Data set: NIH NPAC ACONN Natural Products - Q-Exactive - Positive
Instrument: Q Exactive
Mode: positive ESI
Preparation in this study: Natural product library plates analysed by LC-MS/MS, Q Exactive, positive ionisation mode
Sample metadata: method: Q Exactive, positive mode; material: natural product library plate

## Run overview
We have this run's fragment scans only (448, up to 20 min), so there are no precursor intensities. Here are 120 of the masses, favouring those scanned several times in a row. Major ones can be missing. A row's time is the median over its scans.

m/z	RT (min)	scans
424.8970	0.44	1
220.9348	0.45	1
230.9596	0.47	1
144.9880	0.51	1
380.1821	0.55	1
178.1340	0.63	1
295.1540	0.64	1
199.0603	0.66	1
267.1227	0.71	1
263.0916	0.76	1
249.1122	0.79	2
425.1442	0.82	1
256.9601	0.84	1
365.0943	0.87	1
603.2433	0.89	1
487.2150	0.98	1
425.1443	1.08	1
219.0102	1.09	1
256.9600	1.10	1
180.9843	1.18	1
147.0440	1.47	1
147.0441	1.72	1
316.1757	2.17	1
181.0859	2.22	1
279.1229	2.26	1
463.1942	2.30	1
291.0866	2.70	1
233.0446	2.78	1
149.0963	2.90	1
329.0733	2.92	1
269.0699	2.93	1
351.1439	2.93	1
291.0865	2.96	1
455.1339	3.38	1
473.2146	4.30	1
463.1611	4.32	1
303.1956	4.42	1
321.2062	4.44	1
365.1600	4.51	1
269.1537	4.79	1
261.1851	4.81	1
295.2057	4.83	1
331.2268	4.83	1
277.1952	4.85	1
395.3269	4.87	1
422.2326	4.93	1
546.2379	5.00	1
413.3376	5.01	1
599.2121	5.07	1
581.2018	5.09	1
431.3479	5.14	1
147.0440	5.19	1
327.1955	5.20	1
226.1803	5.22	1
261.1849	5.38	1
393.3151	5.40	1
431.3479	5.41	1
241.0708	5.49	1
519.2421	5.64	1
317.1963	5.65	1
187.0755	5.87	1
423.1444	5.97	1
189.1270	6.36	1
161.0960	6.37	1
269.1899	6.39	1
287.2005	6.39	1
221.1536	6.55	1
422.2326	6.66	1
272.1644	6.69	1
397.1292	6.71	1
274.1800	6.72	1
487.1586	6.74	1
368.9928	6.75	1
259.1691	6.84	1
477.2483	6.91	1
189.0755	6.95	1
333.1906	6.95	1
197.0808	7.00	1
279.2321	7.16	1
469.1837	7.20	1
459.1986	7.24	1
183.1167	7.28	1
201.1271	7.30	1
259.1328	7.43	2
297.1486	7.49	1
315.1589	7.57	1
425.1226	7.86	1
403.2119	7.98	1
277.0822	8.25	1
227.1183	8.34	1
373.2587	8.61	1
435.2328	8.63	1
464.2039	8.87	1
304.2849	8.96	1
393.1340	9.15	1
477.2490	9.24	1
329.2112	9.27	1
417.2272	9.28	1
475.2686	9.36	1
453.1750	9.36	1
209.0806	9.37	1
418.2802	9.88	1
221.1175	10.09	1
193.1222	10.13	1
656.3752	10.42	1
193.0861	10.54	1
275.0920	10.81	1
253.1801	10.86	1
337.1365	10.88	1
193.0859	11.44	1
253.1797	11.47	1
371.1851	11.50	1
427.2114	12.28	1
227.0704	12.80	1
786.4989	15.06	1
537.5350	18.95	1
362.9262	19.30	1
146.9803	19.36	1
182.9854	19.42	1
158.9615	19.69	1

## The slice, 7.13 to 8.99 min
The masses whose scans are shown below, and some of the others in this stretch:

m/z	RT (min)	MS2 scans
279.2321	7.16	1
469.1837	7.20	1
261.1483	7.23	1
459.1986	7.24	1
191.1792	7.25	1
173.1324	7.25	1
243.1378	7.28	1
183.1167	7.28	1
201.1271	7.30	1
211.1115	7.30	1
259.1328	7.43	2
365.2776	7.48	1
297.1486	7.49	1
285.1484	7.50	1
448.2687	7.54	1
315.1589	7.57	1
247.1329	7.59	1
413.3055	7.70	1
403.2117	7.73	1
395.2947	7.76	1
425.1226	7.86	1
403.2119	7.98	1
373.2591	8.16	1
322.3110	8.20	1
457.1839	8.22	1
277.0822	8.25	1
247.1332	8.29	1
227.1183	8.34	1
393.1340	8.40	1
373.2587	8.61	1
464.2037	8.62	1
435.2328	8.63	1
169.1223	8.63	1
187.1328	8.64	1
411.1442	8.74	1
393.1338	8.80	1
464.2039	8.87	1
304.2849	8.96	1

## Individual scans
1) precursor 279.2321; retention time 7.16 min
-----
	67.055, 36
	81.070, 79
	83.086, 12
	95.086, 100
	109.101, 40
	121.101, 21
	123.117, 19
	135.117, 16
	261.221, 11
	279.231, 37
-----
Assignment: The ion is C18H31O2+. Likely class: Fatty Acyls.
Fragment ions: 67.055 = C5H7+; 81.070 = C6H9+ (loss of C12H22O2); 83.086 = C6H11+ (loss of C12H20O2); 95.086 = C7H11+ (loss of C11H20O2); 109.101 = C8H13+ (loss of C10H18O2); 121.101 = C9H13+ (loss of C9H18O2); 123.117 = C9H15+ (loss of C9H16O2); 135.117 = C10H15+ (loss of C8H16O2); 261.221 = C18H29O+ (loss of H2O); 279.231 = C18H31O2+ (precursor)

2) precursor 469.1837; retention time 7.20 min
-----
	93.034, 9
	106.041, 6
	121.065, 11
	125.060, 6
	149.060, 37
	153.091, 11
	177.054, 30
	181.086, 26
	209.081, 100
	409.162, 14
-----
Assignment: C24H30NaO8+; most likely C24H30O8 as [M+Na]+. No structure assigned. Likely class: Benzene and substituted derivatives.
Chance of each structure for C24H30O8 [M+Na]+: COc1ccc(C(OC(C)=O)C(C)Oc2c(OC)cc(C=CCO)cc2OC)cc1OC 13%; C=CCc1cc(OC)c(OC(C)C(OC(C)=O)c2ccc(OC)c(OC)c2)c(OC)c1O (in silico) 3%; none of these 84%
Fragment ions: 93.034 = C6H5O+; 121.065 = C8H9O+; 125.060 = C7H9O2+; 149.060 = C9H9O2+; 153.091 = C9H13O2+; 177.054 = C10H9O3+; 181.086 = C10H13O3+; 209.081 = C11H13O4+; 409.162 = C22H26NaO6+ (loss of C2H4O2)

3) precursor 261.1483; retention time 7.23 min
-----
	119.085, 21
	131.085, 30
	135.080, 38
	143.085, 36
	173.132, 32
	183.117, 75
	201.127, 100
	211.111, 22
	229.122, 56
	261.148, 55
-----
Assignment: The ion is C16H21O3+. Likely class: Prenol lipids.
Fragment ions: 119.085 = C9H11+ (loss of C7H10O3); 131.085 = C10H11+ (loss of C6H10O3); 135.080 = C9H11O+ (loss of C7H10O2); 143.085 = C11H11+ (loss of C5H10O3); 173.132 = C13H17+ (loss of C3H4O3); 183.117 = C14H15+ (loss of C2H6O3); 201.127 = C14H17O+ (loss of C2H4O2); 211.111 = C15H15O+; 229.122 = C15H17O2+ (loss of CH4O); 261.148 = C16H21O3+ (precursor)

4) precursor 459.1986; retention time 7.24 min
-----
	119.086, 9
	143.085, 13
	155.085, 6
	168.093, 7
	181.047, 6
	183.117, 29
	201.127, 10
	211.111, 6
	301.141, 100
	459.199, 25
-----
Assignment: [M+Na]+ of C23H32O8; best candidate, uncertain: C=CC1(C)CC(OC(=O)C(C)=CCOC(C)=O)C(C(=C)C(=O)OC)C(O)C1C(=C)CO. Likely class: Prenol lipids.
Chance of each structure for C23H32O8 [M+Na]+: C=CC1(C)CC(OC(=O)C(C)=CCOC(C)=O)C(C(=C)C(=O)OC)C(O)C1C(=C)CO 54%; C=CC1(C)CC(OC(=O)C(=CC)COC(C)=O)C(C(=C)C(=O)OC)C(O)C1C(=C)CO (in silico) 9%; none of these 37%
Fragment ions: 119.086 = C9H11+; 143.085 = C11H11+; 155.085 = C12H11+; 181.047 = C7H10NaO4+; 183.117 = C14H15+; 201.127 = C14H17O+; 211.111 = C15H15O+; 301.141 = C16H22NaO4+ (loss of C7H10O4); 459.199 = C23H32NaO8+ (precursor)

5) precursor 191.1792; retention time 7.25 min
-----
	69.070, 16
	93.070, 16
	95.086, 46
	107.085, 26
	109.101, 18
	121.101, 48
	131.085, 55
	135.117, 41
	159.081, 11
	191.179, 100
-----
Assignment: The ion is C14H23+.
Fragment ions: 69.070 = C5H9+ (loss of C9H14); 93.070 = C7H9+ (loss of C7H14); 95.086 = C7H11+ (loss of C7H12); 107.085 = C8H11+ (loss of C6H12); 109.101 = C8H13+ (loss of C6H10); 121.101 = C9H13+ (loss of C5H10); 135.117 = C10H15+ (loss of C4H8); 191.179 = C14H23+ (precursor)

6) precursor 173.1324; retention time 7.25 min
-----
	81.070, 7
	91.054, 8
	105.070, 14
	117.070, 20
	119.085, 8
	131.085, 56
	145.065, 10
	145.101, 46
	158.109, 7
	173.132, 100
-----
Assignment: The ion is C13H17+.
Fragment ions: 81.070 = C6H9+ (loss of C7H8); 91.054 = C7H7+ (loss of C6H10); 105.070 = C8H9+ (loss of C5H8); 117.070 = C9H9+ (loss of C4H8); 119.085 = C9H11+ (loss of C4H6); 131.085 = C10H11+ (loss of C3H6); 145.101 = C11H13+ (loss of C2H4); 158.109 = C12H14+•; 173.132 = C13H17+ (precursor)

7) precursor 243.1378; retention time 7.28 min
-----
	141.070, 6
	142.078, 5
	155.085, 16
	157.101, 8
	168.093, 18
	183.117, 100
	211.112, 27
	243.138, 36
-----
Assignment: The ion is C16H19O2+.
Fragment ions: 141.070 = C11H9+ (loss of C5H10O2); 155.085 = C12H11+ (loss of C4H8O2); 157.101 = C12H13+ (loss of C4H6O2); 168.093 = C13H12+•; 183.117 = C14H15+ (loss of C2H4O2); 211.112 = C15H15O+ (loss of CH4O); 243.138 = C16H19O2+ (precursor)

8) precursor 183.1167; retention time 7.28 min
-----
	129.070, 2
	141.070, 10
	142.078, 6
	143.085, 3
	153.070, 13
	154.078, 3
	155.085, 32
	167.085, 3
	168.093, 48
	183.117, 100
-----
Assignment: The ion is C14H15+.
Fragment ions: 129.070 = C10H9+ (loss of C4H6); 141.070 = C11H9+ (loss of C3H6); 142.078 = C11H10+•; 143.085 = C11H11+ (loss of C3H4); 153.070 = C12H9+ (loss of C2H6); 155.085 = C12H11+ (loss of C2H4); 167.085 = C13H11+ (loss of CH4); 168.093 = C13H12+•; 183.117 = C14H15+ (precursor)

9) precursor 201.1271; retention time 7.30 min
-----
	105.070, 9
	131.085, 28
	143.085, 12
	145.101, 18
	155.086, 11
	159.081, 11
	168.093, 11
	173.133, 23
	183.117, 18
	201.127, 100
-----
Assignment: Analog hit: 8a-methyl-3,5-dimethylidene-dodecahydronaphtho[2,3-b]furan-2-one | C=C1C(=O)OC2CC3(C)CCCC(=C)C3CC12 | [M+H-H2O]+ | delta -14.0157 | -CH2. Ion formula C14H17O+. The link is tentative.
Fragment ions: 105.070 = C8H9+ (loss of C6H8O); 131.085 = C10H11+ (loss of C4H6O); 143.085 = C11H11+ (loss of C3H6O); 145.101 = C11H13+ (loss of C3H4O); 155.086 = C12H11+ (loss of C2H6O); 159.081 = C11H11O+ (loss of C3H6); 168.093 = C13H12+•; 173.133 = C13H17+ (loss of CO); 183.117 = C14H15+ (loss of H2O); 201.127 = C14H17O+ (precursor)

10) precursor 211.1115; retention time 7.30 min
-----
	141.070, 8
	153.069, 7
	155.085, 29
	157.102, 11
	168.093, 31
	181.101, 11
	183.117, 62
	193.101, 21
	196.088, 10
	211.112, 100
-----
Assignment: The ion is C15H15O+.
Fragment ions: 141.070 = C11H9+ (loss of C4H6O); 153.069 = C12H9+ (loss of C3H6O); 155.085 = C12H11+ (loss of C3H4O); 157.102 = C12H13+ (loss of C3H2O); 168.093 = C13H12+•; 181.101 = C14H13+ (loss of CH2O); 183.117 = C14H15+ (loss of CO); 193.101 = C15H13+ (loss of H2O); 196.088 = C14H12O+•; 211.112 = C15H15O+ (precursor)

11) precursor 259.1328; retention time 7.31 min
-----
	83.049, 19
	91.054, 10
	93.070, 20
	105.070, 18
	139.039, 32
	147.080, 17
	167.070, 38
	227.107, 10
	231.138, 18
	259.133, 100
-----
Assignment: The ion is C16H19O3+.
Fragment ions: 83.049 = C5H7O+ (loss of C11H12O2); 91.054 = C7H7+ (loss of C9H12O3); 93.070 = C7H9+ (loss of C9H10O3); 105.070 = C8H9+ (loss of C8H10O3); 139.039 = C7H7O3+ (loss of C9H12); 147.080 = C10H11O+ (loss of C6H8O2); 167.070 = C9H11O3+ (loss of C7H8); 227.107 = C15H15O2+ (loss of CH4O); 231.138 = C15H19O2+ (loss of CO); 259.133 = C16H19O3+ (precursor)

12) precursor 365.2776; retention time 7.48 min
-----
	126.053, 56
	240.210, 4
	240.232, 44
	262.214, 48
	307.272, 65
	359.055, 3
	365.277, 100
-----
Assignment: [M+Na]+ of C19H38N2O3: Lauramidopropyl betaine, CCCCCCCCCCCC(=O)NCCC[N+](C)(C)CC(=O)[O-], or an isomer much like it. Likely class: Carboxylic acids and derivatives.
Fragment ions: 126.053 = C4H9NNaO2+; 240.232 = C15H30NO+ (loss of C4H8NNaO2); 262.214 = C15H29NNaO+ (loss of C4H9NO2); 307.272 = C17H36N2NaO+ (loss of C2H2O2); 365.277 = C19H38N2NaO3+ (precursor)

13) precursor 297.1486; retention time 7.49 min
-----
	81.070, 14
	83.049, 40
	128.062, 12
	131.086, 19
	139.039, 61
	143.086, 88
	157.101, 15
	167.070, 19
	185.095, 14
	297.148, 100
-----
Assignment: The ion is C19H21O3+.
Fragment ions: 81.070 = C6H9+; 83.049 = C5H7O+; 128.062 = C10H8+•; 131.086 = C10H11+ (loss of C9H10O3); 139.039 = C7H7O3+ (loss of C12H14); 143.086 = C11H11+ (loss of C8H10O3); 157.101 = C12H13+ (loss of C7H8O3); 167.070 = C9H11O3+ (loss of C10H10); 297.148 = C19H21O3+ (precursor)

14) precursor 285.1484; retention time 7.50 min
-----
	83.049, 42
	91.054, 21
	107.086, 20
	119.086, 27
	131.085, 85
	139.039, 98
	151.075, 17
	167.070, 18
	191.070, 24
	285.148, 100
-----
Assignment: The ion is C18H21O3+.
Fragment ions: 83.049 = C5H7O+; 91.054 = C7H7+ (loss of C11H14O3); 107.086 = C8H11+ (loss of C10H10O3); 119.086 = C9H11+ (loss of C9H10O3); 131.085 = C10H11+ (loss of C8H10O3); 139.039 = C7H7O3+ (loss of C11H14); 151.075 = C9H11O2+ (loss of C9H10O); 167.070 = C9H11O3+ (loss of C9H10); 191.070 = C11H11O3+ (loss of C7H10); 285.148 = C18H21O3+ (precursor)

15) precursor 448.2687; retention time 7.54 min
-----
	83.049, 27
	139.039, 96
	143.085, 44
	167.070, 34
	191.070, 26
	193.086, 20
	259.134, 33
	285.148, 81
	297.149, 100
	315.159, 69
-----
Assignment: Fragments with one fitting formula: 143.085 C11H11+, 139.039 C7H7O3+, 83.049 C5H7O+.

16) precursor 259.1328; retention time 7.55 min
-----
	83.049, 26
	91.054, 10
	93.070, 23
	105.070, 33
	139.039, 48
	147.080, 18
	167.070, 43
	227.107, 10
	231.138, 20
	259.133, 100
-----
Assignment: The ion is C16H19O3+.
Fragment ions: 83.049 = C5H7O+ (loss of C11H12O2); 91.054 = C7H7+ (loss of C9H12O3); 93.070 = C7H9+ (loss of C9H10O3); 105.070 = C8H9+ (loss of C8H10O3); 139.039 = C7H7O3+ (loss of C9H12); 147.080 = C10H11O+ (loss of C6H8O2); 167.070 = C9H11O3+ (loss of C7H8); 227.107 = C15H15O2+ (loss of CH4O); 231.138 = C15H19O2+ (loss of CO); 259.133 = C16H19O3+ (precursor)

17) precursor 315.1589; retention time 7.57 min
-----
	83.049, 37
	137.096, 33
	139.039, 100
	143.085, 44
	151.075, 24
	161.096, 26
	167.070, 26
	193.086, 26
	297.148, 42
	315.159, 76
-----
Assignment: The ion is C19H23O4+.
Fragment ions: 83.049 = C5H7O+; 137.096 = C9H13O+ (loss of C10H10O3); 139.039 = C7H7O3+ (loss of C12H16O); 143.085 = C11H11+ (loss of C8H12O4); 151.075 = C9H11O2+ (loss of C10H12O2); 161.096 = C11H13O+ (loss of C8H10O3); 167.070 = C9H11O3+ (loss of C10H12O); 193.086 = C11H13O3+ (loss of C8H10O); 297.148 = C19H21O3+ (loss of H2O); 315.159 = C19H23O4+ (precursor)

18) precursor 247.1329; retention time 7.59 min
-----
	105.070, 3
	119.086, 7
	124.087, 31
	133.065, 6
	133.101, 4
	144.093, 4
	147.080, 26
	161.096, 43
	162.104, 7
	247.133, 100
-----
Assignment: C15H19O3+; most likely C15H18O3 as [M+H]+. No structure assigned.
Chance of each structure for C15H18O3 [M+H]+: Leucodin, CC1=CC(=O)C2=C(C)CCC3C(C)C(=O)OC3C12 6%; C=C1C(=O)OC2CC(C)C3CC(=O)C(C)=C3CC12 4%; none of these 90%
Fragment ions: 105.070 = C8H9+ (loss of C7H10O3); 119.086 = C9H11+ (loss of C6H8O3); 133.065 = C9H9O+ (loss of C6H10O2); 133.101 = C10H13+ (loss of C5H6O3); 147.080 = C10H11O+ (loss of C5H8O2); 161.096 = C11H13O+ (loss of C4H6O2); 162.104 = C11H14O+•; 247.133 = C15H19O3+ (precursor)

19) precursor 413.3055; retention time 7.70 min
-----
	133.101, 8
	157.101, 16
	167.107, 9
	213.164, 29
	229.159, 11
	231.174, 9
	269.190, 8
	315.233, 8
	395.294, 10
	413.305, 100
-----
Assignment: The ion is C27H41O3+.
Fragment ions: 133.101 = C10H13+; 157.101 = C12H13+; 167.107 = C10H15O2+; 213.164 = C16H21+; 229.159 = C16H21O+ (loss of C11H20O2); 231.174 = C16H23O+ (loss of C11H18O2); 269.190 = C19H25O+ (loss of C8H16O2); 395.294 = C27H39O2+ (loss of H2O); 413.305 = C27H41O3+ (precursor)

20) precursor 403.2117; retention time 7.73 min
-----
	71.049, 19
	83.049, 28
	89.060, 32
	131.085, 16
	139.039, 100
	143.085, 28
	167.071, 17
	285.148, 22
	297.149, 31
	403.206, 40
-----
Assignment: Tentative: Citreoviridin (C23H30O6, [M+H]+), COc1cc(=O)oc(C=CC=CC=CC(C)=CC2(C)OC(C)C(C)(O)C2O)c1C, or a close isomer. Alternative with the same formula: Citreoviridin 1b (COc1cc(C=CC=CC=CC(C)=CC2(C)OC(C)C(C)(O)C2O)oc(=O)c1C). Compound class: Pyrans.
Fragment ions: 71.049 = C4H7O+; 83.049 = C5H7O+; 131.085 = C10H11+; 139.039 = C7H7O3+; 143.085 = C11H11+; 167.071 = C9H11O3+; 285.148 = C18H21O3+ (loss of C5H10O3); 297.149 = C19H21O3+ (loss of C4H10O3)

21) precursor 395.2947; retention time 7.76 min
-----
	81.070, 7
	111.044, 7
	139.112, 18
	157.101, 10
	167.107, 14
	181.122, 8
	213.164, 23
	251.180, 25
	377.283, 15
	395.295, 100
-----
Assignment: The ion is C27H39O2+.
Fragment ions: 81.070 = C6H9+; 111.044 = C6H7O2+; 139.112 = C9H15O+; 157.101 = C12H13+; 167.107 = C10H15O2+; 181.122 = C11H17O2+; 213.164 = C16H21+ (loss of C11H18O2); 251.180 = C19H23+ (loss of C8H16O2); 377.283 = C27H37O+ (loss of H2O); 395.295 = C27H39O2+ (precursor)

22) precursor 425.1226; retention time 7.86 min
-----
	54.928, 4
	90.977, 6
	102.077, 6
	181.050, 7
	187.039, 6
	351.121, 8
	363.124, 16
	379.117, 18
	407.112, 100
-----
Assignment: Level 4: C23H21O8+.
Fragment ions: 181.050 = C9H9O4+; 187.039 = C11H7O3+; 363.124 = C22H19O5+ (loss of CH2O3); 379.117 = C22H19O6+ (loss of CH2O2); 407.112 = C23H19O7+ (loss of H2O)

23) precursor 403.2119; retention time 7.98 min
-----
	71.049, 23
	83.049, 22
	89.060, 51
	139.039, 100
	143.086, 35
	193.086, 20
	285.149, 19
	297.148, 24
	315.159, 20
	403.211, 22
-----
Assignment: [M+H]+ of C23H30O6; probably Citreoviridin, COc1cc(=O)oc(C=CC=CC=CC(C)=CC2(C)OC(C)C(C)(O)C2O)c1C or a near isomer.
Chance of each structure for C23H30O6 [M+H]+: Citreoviridin, COc1cc(=O)oc(C=CC=CC=CC(C)=CC2(C)OC(C)C(C)(O)C2O)c1C 49%; Citreoviridin 1b, COc1cc(C=CC=CC=CC(C)=CC2(C)OC(C)C(C)(O)C2O)oc(=O)c1C 24%; none of these 27%
Fragment ions: 71.049 = C4H7O+; 83.049 = C5H7O+; 139.039 = C7H7O3+; 143.086 = C11H11+; 193.086 = C11H13O3+; 285.149 = C18H21O3+ (loss of C5H10O3); 297.148 = C19H21O3+ (loss of C4H10O3); 315.159 = C19H23O4+ (loss of C4H8O2); 403.211 = C23H31O6+ (precursor)

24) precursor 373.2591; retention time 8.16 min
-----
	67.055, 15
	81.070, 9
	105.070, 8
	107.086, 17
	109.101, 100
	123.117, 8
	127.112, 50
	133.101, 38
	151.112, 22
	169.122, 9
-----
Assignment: The ion is C20H37O6+.
Chance of each structure: verbalactone, CCCCCC1CC(O)CC(=O)OC(CCCCC)CC(O)CC(=O)O1 as [M+H]+ 9%; 4-Hydroxy-10-methyl-2-oxecanone, CC1CCCCCC(O)CC(=O)O1 as [2M+H]+ 4%; 4-hydroxy-6-(3-methylbutyl)oxan-2-one, CC(C)CCC1CC(O)CC(=O)O1 as [2M+H]+ 4%; 4-hydroxy-6-pentyloxan-2-one, CCCCCC1CC(O)CC(=O)O1 as [2M+H]+ 3%; none of these 80%
Fragment ions: 67.055 = C5H7+; 81.070 = C6H9+; 105.070 = C8H9+; 107.086 = C8H11+; 109.101 = C8H13+; 123.117 = C9H15+; 127.112 = C8H15O+; 133.101 = C10H13+; 151.112 = C10H15O+; 169.122 = C10H17O2+

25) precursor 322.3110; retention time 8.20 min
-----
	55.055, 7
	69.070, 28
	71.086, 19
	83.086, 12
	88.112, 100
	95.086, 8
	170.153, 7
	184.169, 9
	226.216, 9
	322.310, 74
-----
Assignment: C21H40NO+; most likely C21H39NO as [M+H]+. No structure assigned.
Chance of each structure for C21H39NO [M+H]+: CCCCCC=CCC=CCCCCCC(=O)NCCCCC (in silico) 11%; none of these 89%
Fragment ions: 55.055 = C4H7+; 69.070 = C5H9+; 71.086 = C5H11+; 83.086 = C6H11+; 88.112 = C5H14N+; 95.086 = C7H11+; 170.153 = C10H20NO+ (loss of C11H20); 184.169 = C11H22NO+ (loss of C10H18); 226.216 = C14H28NO+ (loss of C7H12); 322.310 = C21H40NO+ (precursor)

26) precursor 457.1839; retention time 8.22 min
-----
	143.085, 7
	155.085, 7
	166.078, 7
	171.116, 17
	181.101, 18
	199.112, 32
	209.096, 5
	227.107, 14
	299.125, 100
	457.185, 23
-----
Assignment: C23H30NaO8+; most likely C23H30O8 as [M+Na]+. No structure assigned. Likely class: Prenol lipids.
Fragment ions: 143.085 = C11H11+; 155.085 = C12H11+; 171.116 = C13H15+; 181.101 = C14H13+; 199.112 = C14H15O+; 209.096 = C15H13O+; 227.107 = C15H15O2+; 299.125 = C16H20NaO4+ (loss of C7H10O4); 457.185 = C23H30NaO8+ (precursor)

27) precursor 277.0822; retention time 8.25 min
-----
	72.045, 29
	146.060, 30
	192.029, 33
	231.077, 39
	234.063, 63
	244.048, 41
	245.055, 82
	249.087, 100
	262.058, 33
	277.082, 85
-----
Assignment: C13H13N2O5+; most likely C13H12N2O5 as [M+H]+. No structure assigned.
Fragment ions: 72.045 = C3H6NO+; 146.060 = C9H8NO+ (loss of C4H5NO4); 192.029 = C9H6NO4+ (loss of C4H7NO); 231.077 = C12H11N2O3+ (loss of CH2O2); 234.063 = C11H10N2O4+•; 244.048 = C12H8N2O4+•; 245.055 = C12H9N2O4+ (loss of CH4O); 249.087 = C12H13N2O4+ (loss of CO); 262.058 = C12H10N2O5+•; 277.082 = C13H13N2O5+ (precursor)

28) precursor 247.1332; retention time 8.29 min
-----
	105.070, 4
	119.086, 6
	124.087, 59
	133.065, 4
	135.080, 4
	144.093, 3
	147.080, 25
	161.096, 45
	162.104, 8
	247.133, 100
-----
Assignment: C15H19O3+; most likely C15H18O3 as [M+H]+. No structure assigned.
Chance of each structure for C15H18O3 [M+H]+: Leucodin, CC1=CC(=O)C2=C(C)CCC3C(C)C(=O)OC3C12 6%; C=C1C(=O)OC2CC(C)C3CC(=O)C(C)=C3CC12 4%; none of these 90%
Fragment ions: 105.070 = C8H9+ (loss of C7H10O3); 119.086 = C9H11+ (loss of C6H8O3); 133.065 = C9H9O+ (loss of C6H10O2); 135.080 = C9H11O+ (loss of C6H8O2); 147.080 = C10H11O+ (loss of C5H8O2); 161.096 = C11H13O+ (loss of C4H6O2); 162.104 = C11H14O+•; 247.133 = C15H19O3+ (precursor)

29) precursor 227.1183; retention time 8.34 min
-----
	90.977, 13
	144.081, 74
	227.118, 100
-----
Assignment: The ion is C14H15N2O+. Likely class: Indoles and derivatives.
Fragment ions: 144.081 = C10H10N+ (loss of C4H5NO); 227.118 = C14H15N2O+ (precursor)

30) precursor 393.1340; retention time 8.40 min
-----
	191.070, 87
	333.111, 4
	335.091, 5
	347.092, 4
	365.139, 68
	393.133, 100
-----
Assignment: C23H21O6+; most likely C23H22O7 as [M+H-H2O]+. No structure assigned. Likely class: Isoflavonoids.
Chance of each structure for C23H22O7 [M+H-H2O]+: Sarcolobine, COc1cc2c(cc1OC)C1(O)C(=O)c3ccc4c(c3OC1CO2)C1C(O4)C1(C)C 15%; [IIN-based: Match], C=C(C)C1Cc2c(ccc3c2OC2COc4cc(OC)c(OC)cc4C2(O)C3=O)O1 11%; none of these 74%
Fragment ions: 191.070 = C11H11O3+; 333.111 = C21H17O4+ (loss of C2H4O2); 335.091 = C20H15O5+ (loss of C3H6O); 347.092 = C21H15O5+ (loss of C2H6O); 365.139 = C22H21O5+ (loss of CO); 393.133 = C23H21O6+ (precursor)

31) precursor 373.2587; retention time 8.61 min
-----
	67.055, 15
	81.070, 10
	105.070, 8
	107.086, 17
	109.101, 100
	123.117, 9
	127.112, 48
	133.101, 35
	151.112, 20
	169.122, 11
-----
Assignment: The ion is C20H37O6+.
Chance of each structure: verbalactone, CCCCCC1CC(O)CC(=O)OC(CCCCC)CC(O)CC(=O)O1 as [M+H]+ 9%; 4-Hydroxy-10-methyl-2-oxecanone, CC1CCCCCC(O)CC(=O)O1 as [2M+H]+ 4%; 4-hydroxy-6-(3-methylbutyl)oxan-2-one, CC(C)CCC1CC(O)CC(=O)O1 as [2M+H]+ 4%; 4-hydroxy-6-pentyloxan-2-one, CCCCCC1CC(O)CC(=O)O1 as [2M+H]+ 3%; none of these 80%
Fragment ions: 67.055 = C5H7+; 81.070 = C6H9+; 105.070 = C8H9+; 107.086 = C8H11+; 109.101 = C8H13+; 123.117 = C9H15+; 127.112 = C8H15O+; 133.101 = C10H13+; 151.112 = C10H15O+; 169.122 = C10H17O2+

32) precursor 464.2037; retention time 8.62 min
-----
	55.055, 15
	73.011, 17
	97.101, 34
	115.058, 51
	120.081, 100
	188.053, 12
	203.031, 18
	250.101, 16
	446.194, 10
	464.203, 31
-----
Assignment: C23H34N3O3S2+; most likely C23H33N3O3S2 as [M+H]+. No structure assigned. Likely class: Macrolactams.
Chance of each structure for C23H33N3O3S2 [M+H]+: Thioamycolamide D, CC(C)CCC1CC(=O)NC(Cc2ccccc2)C2=NC(CS2)C(=O)NC(CO)CS1 40%; CCCCCC1CC(=O)NC(Cc2ccccc2)C2=NC(CS2)C(=O)NC(CO)CS1 (in silico) 5%; none of these 55%
Fragment ions: 55.055 = C4H7+; 73.011 = C3H5S+; 97.101 = C7H13+; 115.058 = C6H11S+; 120.081 = C8H10N+; 188.053 = C11H10NS+; 203.031 = C7H11N2OS2+; 250.101 = C12H16N3OS+; 446.194 = C23H32N3O2S2+ (loss of H2O); 464.203 = C23H34N3O3S2+ (precursor)

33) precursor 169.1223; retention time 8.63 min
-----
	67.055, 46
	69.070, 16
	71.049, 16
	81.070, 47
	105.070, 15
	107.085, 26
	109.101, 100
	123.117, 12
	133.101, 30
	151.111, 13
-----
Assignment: The ion is C10H17O2+. Likely class: Lactones.
Fragment ions: 67.055 = C5H7+ (loss of C5H10O2); 69.070 = C5H9+ (loss of C5H8O2); 71.049 = C4H7O+ (loss of C6H10O); 81.070 = C6H9+ (loss of C4H8O2); 105.070 = C8H9+; 107.085 = C8H11+ (loss of C2H6O2); 109.101 = C8H13+ (loss of C2H4O2); 123.117 = C9H15+ (loss of CH2O2); 133.101 = C10H13+ (loss of 2 H2O); 151.111 = C10H15O+ (loss of H2O)

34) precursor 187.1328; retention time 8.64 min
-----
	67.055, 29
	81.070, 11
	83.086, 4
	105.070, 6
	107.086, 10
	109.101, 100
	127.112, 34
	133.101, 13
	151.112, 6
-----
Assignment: Level 3: related to the [M+H]+ ion of 3-hydroxy-8-undecenoic acid, CCC=CCCCCC(O)CC(=O)O, with -CH2 (-14.0157 Da). Likely C10H18O3, observed as [M+H]+. Likely change: one CH2 fewer (demethylated form or lower homolog).
Fragment ions: 67.055 = C5H7+ (loss of C5H12O3); 81.070 = C6H9+ (loss of C4H10O3); 83.086 = C6H11+ (loss of C4H8O3); 105.070 = C8H9+; 107.086 = C8H11+; 109.101 = C8H13+ (loss of C2H6O3); 127.112 = C8H15O+ (loss of C2H4O2); 133.101 = C10H13+ (loss of 3 H2O); 151.112 = C10H15O+ (loss of 2 H2O)

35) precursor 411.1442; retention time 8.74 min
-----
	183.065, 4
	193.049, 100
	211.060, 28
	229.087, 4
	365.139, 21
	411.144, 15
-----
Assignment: [M+H]+ of C23H22O7; best candidate, uncertain: Tephrosin, COc1cc2c(cc1OC)C1(O)C(=O)c3ccc4c(c3OC1CO2)C=CC(C)(C)O4. Likely class: Isoflavonoids.
Chance of each structure for C23H22O7 [M+H]+: Tephrosin, COc1cc2c(cc1OC)C1(O)C(=O)c3ccc4c(c3OC1CO2)C=CC(C)(C)O4 55%; [IIN-based: Match], C=C(C)C1Cc2c(ccc3c2OC2COc4cc(OC)c(OC)cc4C2(O)C3=O)O1 19%; COc1cc2c(cc1OC)C1(O)C(=O)c3ccc4c(c3OC1CO2)C(C)(C)C=CO4 10%; Sarcolobine, COc1cc2c(cc1OC)C1(O)C(=O)c3ccc4c(c3OC1CO2)C1C(O4)C1(C)C 9%; none of these 7%
Fragment ions: 183.065 = C9H11O4+; 193.049 = C10H9O4+; 211.060 = C10H11O5+; 229.087 = C14H13O3+ (loss of C9H10O4); 365.139 = C22H21O5+ (loss of CH2O2); 411.144 = C23H23O7+ (precursor)

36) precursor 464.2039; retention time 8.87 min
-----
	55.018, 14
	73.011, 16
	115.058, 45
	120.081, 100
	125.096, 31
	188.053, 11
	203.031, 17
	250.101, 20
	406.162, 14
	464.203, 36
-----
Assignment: C23H34N3O3S2+; most likely C23H33N3O3S2 as [M+H]+. No structure assigned. Likely class: Macrolactams.
Chance of each structure for C23H33N3O3S2 [M+H]+: Thioamycolamide D, CC(C)CCC1CC(=O)NC(Cc2ccccc2)C2=NC(CS2)C(=O)NC(CO)CS1 40%; CCCCCC1CC(=O)NC(Cc2ccccc2)C2=NC(CS2)C(=O)NC(CO)CS1 (in silico) 5%; none of these 55%
Fragment ions: 55.018 = C3H3O+; 73.011 = C3H5S+; 115.058 = C6H11S+; 120.081 = C8H10N+; 125.096 = C8H13O+; 188.053 = C11H10NS+; 203.031 = C7H11N2OS2+; 250.101 = C12H16N3OS+; 406.162 = C20H28N3O2S2+ (loss of C3H6O); 464.203 = C23H34N3O3S2+ (precursor)

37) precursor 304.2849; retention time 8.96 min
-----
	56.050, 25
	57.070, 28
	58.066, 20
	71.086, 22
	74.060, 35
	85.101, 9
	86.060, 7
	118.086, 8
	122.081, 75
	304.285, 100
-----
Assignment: Tentatively N,N-bis(2-hydroxyethyl)tridecan-1-amine oxide, CCCCCCCCCCCCC[N+]([O-])(CCO)CCO or a related isomer (C17H37NO3, [M+H]+).
Fragment ions: 56.050 = C3H6N+; 57.070 = C4H9+; 58.066 = C3H8N+; 71.086 = C5H11+; 74.060 = C3H8NO+; 85.101 = C6H13+; 86.060 = C4H8NO+; 118.086 = C5H12NO2+ (loss of C12H26O); 122.081 = C4H12NO3+ (loss of C13H26); 304.285 = C17H38NO3+ (precursor)

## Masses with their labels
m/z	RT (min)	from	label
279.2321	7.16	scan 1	C18H31O2+
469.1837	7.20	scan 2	probably C24H30O8 [M+Na]+
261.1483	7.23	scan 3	C16H21O3+
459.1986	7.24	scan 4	tentatively C=CC1(C)CC(OC(=O)C(C)=CCOC(C)=O)C(C(=C)C(=O)OC)C(O)C1C(=C)CO, C23H32O8 [M+Na]+
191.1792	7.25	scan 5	C14H23+
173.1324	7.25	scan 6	C13H17+
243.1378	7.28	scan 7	C16H19O2+
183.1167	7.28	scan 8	C14H15+
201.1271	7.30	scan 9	C14H17O+
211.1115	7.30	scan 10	C15H15O+
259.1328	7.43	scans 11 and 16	C16H19O3+
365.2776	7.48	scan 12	Lauramidopropyl betaine or an isomer, C19H38N2O3 [M+Na]+, usually a lab contaminant
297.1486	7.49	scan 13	C19H21O3+
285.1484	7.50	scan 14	C18H21O3+
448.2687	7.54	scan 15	unlabelled
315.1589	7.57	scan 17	C19H23O4+
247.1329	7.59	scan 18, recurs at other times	probably C15H18O3 [M+H]+ (perhaps background, or a peak's tail)
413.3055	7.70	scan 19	C27H41O3+
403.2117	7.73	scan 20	tentatively Citreoviridin or an isomer, C23H30O6 [M+H]+
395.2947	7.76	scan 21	C27H39O2+
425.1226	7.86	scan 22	C23H21O8+
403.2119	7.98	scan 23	likely Citreoviridin or an isomer, C23H30O6 [M+H]+
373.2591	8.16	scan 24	C20H37O6+
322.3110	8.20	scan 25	probably C21H39NO [M+H]+
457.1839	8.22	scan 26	probably C23H30O8 [M+Na]+
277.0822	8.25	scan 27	probably C13H12N2O5 [M+H]+
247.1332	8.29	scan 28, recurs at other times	probably C15H18O3 [M+H]+ (perhaps background, or a peak's tail)
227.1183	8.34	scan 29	C14H15N2O+
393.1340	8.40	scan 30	probably C23H22O7 [M+H-H2O]+
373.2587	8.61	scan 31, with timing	probably [2M+H]+ of the molecule that gives 187.1328 (C10H18O3)
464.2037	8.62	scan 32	probably C23H33N3O3S2 [M+H]+
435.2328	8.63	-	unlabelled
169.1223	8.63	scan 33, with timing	probably [M+H-H2O]+ of the molecule that gives 187.1328 (C10H18O3)
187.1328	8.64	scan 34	probably C10H18O3 [M+H]+
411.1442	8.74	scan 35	tentatively Tephrosin, C23H22O7 [M+H]+
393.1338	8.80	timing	probably [M+H-H2O]+ of the molecule that gives 411.1442 (tentatively Tephrosin)
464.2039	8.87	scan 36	probably C23H33N3O3S2 [M+H]+
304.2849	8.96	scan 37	tentatively N,N-bis(2-hydroxyethyl)tridecan-1-amine oxide or an isomer, C17H37NO3 [M+H]+, usually a lab contaminant

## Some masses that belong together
- At 8.64 min, 3 masses probably come from one molecule, C10H18O3: 187.1328 [M+H]+, 169.1223 [M+H-H2O]+ and 373.2587 [2M+H]+.
- At 8.74 min, 2 masses probably come from one molecule, tentatively Tephrosin (C23H22O7): 411.1442 [M+H]+ and 393.1338 [M+H-H2O]+.